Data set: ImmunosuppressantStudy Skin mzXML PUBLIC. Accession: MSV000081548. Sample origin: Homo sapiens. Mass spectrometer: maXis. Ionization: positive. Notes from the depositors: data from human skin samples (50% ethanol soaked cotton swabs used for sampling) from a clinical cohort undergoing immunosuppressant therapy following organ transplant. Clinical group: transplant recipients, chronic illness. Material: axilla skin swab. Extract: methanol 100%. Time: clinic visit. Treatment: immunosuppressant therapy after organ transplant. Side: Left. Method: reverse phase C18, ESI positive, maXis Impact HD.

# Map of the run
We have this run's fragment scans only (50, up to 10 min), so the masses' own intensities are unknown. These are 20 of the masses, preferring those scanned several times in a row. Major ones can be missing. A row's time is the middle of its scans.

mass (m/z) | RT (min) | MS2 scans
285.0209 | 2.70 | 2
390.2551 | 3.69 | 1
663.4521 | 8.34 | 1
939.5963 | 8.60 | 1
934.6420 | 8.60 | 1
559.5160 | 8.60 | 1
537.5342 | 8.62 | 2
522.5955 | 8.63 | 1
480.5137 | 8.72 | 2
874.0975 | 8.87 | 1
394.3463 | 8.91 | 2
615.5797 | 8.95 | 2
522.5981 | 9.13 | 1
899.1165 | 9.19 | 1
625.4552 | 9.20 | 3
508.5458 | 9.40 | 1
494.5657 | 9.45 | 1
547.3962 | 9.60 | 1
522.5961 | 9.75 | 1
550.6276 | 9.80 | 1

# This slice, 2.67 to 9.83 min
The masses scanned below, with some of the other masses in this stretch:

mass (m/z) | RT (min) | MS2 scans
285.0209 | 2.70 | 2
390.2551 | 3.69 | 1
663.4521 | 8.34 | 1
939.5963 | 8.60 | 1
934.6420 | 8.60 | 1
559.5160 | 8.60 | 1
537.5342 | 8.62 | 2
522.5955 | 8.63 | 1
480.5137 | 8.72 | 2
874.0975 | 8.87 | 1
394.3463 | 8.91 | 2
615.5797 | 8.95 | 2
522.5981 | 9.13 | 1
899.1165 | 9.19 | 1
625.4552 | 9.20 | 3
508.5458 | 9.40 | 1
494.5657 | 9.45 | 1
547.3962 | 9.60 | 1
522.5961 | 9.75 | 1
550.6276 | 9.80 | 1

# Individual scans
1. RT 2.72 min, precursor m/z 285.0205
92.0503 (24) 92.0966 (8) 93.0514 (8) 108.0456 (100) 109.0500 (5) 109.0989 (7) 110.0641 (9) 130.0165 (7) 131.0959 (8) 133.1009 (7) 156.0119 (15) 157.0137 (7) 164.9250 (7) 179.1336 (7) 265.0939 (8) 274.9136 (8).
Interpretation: Ion formula C10H10ClN4O2S+; adduct and structure open. A better scan would help confirm this.

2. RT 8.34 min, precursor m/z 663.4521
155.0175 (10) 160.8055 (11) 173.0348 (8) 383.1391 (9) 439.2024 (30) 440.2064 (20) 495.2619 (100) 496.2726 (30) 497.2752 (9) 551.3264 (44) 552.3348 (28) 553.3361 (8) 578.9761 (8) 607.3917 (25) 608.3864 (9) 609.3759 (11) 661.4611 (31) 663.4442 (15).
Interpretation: Likely Tris(2,4-di-tert-butylphenyl)phosphate, CC(C)(C)c1ccc(OP(=O)(Oc2ccc(C(C)(C)C)cc2C(C)(C)C)Oc2ccc(C(C)(C)C)cc2C(C)(C)C)c(C(C)(C)C)c1 (C42H63O4P, [M+H]+).

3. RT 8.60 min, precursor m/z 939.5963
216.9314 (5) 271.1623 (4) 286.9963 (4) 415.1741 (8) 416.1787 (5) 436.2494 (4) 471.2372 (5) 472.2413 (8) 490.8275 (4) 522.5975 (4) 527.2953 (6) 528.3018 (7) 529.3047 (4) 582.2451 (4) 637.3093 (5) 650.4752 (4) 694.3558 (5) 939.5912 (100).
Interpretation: Tentatively CC(C)(C)c1cc(CCC(=O)OCC(CO)(COC(=O)CCc2cc(C(C)(C)C)c(O)c(C(C)(C)C)c2)COC(=O)CCc2cc(C(C)(C)C)c(O)c(C(C)(C)C)c2)cc(C(C)(C)C)c1O (C56H84O10, [M+Na]+). This ion alone may not settle the call. Estimated probability 0.64.
Peaks:
- m/z 527.2953 C29H44NaO7+
- m/z 529.3047 C36H42NaO2+
- m/z 939.5912 C56H84NaO10+ precursor

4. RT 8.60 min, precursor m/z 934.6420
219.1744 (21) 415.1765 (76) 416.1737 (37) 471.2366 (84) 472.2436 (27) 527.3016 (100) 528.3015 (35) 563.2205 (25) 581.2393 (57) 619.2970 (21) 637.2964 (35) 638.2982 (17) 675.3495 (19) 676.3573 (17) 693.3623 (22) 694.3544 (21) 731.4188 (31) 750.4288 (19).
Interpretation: Appears at about the same time as scan 3, and together they fit one molecule, C56H84O10, as [M+Na]+ there and [M+NH4]+ here. The ion is then C56H88NO10+.
Peaks:
- m/z 219.1744 C15H23O+
- m/z 415.1765 C23H27O7+
- m/z 471.2366 C27H35O7+
- m/z 472.2436 C27H36O7+•
- m/z 527.3016 C31H43O7+
- m/z 581.2393 C32H37O10+
- m/z 676.3573 C40H52O9+•
- m/z 693.3623 C40H53O10+
- m/z 694.3544 C39H52NO10+

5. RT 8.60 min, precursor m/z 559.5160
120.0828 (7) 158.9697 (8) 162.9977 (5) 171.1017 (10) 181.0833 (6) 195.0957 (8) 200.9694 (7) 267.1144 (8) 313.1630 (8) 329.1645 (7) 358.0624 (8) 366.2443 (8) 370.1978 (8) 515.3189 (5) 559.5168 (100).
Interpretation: Ion formula C34H68N2NaO2+; adduct and structure open. This ion alone may not settle the call.

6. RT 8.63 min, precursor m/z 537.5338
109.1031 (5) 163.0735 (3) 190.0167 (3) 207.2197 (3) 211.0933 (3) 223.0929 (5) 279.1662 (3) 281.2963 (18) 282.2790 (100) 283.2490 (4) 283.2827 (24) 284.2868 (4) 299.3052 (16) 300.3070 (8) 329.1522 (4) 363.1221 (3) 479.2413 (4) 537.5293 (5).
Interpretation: Best ion formula, uncertain: C34H69N2O2+. A better scan would help confirm this. Estimated probability 0.69.
Peaks:
- m/z 281.2963 C18H37N2+
- m/z 282.2790 C18H36NO+
- m/z 299.3052 C18H39N2O+
- m/z 537.5293 C34H69N2O2+ precursor
Candidates for C34H68N2O2 [M+H]+, with the chance of each:
- N-[2-(hexadecanoylamino)ethyl]hexadecanamide, CCCCCCCCCCCCCCCC(=O)NCCNC(=O)CCCCCCCCCCCCCCC, p=25%
- 2-hexyl-N-[2-(2-hexyldecanoylamino)ethyl]decanamide, CCCCCCCCC(CCCCCC)C(=O)NCCNC(=O)C(CCCCCC)CCCCCCCC, p=3%
- something else, p=72%

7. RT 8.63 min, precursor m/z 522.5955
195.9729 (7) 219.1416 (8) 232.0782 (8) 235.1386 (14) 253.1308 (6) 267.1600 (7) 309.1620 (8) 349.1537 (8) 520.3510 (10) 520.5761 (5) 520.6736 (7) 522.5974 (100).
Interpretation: Best ion formula, uncertain: C36H76N+.

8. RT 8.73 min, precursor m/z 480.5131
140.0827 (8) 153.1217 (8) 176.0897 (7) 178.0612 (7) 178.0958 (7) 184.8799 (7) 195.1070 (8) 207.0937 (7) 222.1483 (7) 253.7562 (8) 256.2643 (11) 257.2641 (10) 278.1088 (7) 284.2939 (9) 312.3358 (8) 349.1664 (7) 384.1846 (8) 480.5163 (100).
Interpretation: Best ion formula, uncertain: C32H66NO+.

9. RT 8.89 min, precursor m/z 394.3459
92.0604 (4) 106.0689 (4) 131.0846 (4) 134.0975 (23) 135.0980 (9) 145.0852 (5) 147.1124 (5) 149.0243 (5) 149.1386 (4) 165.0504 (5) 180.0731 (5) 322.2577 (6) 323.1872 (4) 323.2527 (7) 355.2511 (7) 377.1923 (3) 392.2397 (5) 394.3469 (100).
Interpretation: Tentatively DODPA, CC(C)(C)CC(C)(C)c1ccc(Nc2ccc(C(C)(C)CC(C)(C)C)cc2)cc1 (C28H43N, [M+H]+).

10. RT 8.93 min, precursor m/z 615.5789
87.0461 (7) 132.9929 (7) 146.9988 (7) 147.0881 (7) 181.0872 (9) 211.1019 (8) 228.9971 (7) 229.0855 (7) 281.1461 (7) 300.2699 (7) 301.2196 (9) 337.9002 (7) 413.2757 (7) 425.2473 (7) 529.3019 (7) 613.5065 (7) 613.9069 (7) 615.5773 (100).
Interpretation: Best ion formula, uncertain: C38H76N2NaO2+. This ion alone may not settle the call.

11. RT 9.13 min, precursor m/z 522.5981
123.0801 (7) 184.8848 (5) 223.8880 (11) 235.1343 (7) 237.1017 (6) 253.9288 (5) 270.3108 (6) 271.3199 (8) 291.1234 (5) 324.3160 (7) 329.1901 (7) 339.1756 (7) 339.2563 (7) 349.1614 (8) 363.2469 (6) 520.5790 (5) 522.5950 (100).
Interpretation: Ion formula C36H76N+; adduct and structure open. A better scan would help confirm this.

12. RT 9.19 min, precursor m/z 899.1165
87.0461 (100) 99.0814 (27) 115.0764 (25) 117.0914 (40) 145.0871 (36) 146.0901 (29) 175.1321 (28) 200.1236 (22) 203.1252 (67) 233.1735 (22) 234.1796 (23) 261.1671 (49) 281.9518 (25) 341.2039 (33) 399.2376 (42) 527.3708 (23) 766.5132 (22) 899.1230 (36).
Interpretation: Small ions: 117.0914 C6H13O2+, 115.0764 C6H11O2+, 99.0814 C6H11O+.

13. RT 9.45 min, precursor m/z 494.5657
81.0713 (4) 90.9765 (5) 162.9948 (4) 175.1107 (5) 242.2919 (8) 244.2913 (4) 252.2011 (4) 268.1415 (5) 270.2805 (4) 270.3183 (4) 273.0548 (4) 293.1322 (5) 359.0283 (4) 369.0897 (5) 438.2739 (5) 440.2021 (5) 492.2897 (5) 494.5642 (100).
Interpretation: Best ion formula, uncertain: C34H72N+. A better scan would help confirm this.

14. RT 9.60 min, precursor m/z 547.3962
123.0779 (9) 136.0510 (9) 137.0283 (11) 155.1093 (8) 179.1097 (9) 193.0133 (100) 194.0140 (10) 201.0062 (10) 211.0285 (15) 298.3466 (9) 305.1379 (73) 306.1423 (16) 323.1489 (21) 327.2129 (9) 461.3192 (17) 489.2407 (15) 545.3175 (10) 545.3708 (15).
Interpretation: Ion C33H55O6+, likely [M+H]+ of C33H54O6; structure open. A better scan would help confirm this. Estimated probability 0.77.
Peaks:
- m/z 193.0133 C9H5O5+
- m/z 305.1379 C17H21O5+
- m/z 323.1489 C17H23O6+
Candidates for C33H54O6 [M+H]+, with the chance of each:
- trioctyl benzene-1,2,4-tricarboxylate, CCCCCCCCOC(=O)c1ccc(C(=O)OCCCCCCCC)c(C(=O)OCCCCCCCC)c1, p=25%
- Tris(2-ethylhexyl)trimellitate, CCCCC(CC)COC(=O)c1ccc(C(=O)OCC(CC)CCCC)c(C(=O)OCC(CC)CCCC)c1, p=24%
- tris(6-methylheptyl) benzene-1,2,4-tricarboxylate, CC(C)CCCCCOC(=O)c1ccc(C(=O)OCCCCCC(C)C)c(C(=O)OCCCCCC(C)C)c1, p=3%
- something else, p=48%

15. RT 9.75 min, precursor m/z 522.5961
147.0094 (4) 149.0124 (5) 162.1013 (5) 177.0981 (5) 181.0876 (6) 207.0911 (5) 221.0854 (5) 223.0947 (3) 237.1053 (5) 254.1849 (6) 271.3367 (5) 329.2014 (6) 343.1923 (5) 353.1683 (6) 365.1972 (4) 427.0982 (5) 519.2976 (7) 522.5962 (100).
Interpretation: Best ion formula, uncertain: C36H76N+. A better scan would help confirm this.

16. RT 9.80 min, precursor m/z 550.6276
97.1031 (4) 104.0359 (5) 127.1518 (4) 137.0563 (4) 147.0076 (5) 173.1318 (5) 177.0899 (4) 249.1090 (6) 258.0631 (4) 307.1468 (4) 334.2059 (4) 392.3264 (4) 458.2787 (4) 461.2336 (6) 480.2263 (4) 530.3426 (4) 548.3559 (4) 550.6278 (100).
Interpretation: Best ion formula, uncertain: C38H80N+.

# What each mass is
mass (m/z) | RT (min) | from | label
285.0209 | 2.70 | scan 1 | probably C10H10ClN4O2S+
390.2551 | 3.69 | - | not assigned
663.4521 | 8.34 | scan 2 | likely Tris(2,4-di-tert-butylphenyl)phosphate, C42H63O4P [M+H]+, usually a lab contaminant
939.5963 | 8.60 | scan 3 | tentatively CC(C)(C)c1cc(CCC(=O)OCC(CO)(COC(=O)CCc2cc(C(C)(C)C)c(O)c(C(C)(C)C)c2)COC(=O)CCc2cc(C(C)(C)C)c(O)c(C(C)(C)C)c2)cc(C(C)(C)C)c1O, C56H84O10 [M+Na]+, usually a lab contaminant
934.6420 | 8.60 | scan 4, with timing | probably [M+NH4]+ of the molecule that gives 939.5963 (C56H84O10), usually a lab contaminant
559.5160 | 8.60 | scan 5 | probably C34H68N2NaO2+
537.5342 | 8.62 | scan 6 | tentatively C34H69N2O2+
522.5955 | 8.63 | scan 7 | tentatively C36H76N+
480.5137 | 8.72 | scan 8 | tentatively C32H66NO+
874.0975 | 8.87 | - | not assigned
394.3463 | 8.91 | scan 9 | tentatively DODPA, C28H43N [M+H]+, usually a lab contaminant
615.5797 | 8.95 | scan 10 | tentatively C38H76N2NaO2+
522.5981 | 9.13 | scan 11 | probably C36H76N+
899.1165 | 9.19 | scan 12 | not assigned
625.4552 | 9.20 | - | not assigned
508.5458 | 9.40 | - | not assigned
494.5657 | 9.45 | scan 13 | tentatively C34H72N+
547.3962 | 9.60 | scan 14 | probably C33H54O6 [M+H]+
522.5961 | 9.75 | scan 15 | tentatively C36H76N+
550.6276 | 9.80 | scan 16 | tentatively C38H80N+

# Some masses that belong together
- At 8.60 min, 2 masses probably come from one molecule, tentatively CC(C)(C)c1cc(CCC(=O)OCC(CO)(COC(=O)CCc2cc(C(C)(C)C)c(O)c(C(C)(C)C)c2)COC(=O)CCc2cc(C(C)(C)C)c(O)c(C(C)(C)C)c2)cc(C(C)(C)C)c1O (C56H84O10), usually a lab contaminant: 939.5963 [M+Na]+ and 934.6420 [M+NH4]+.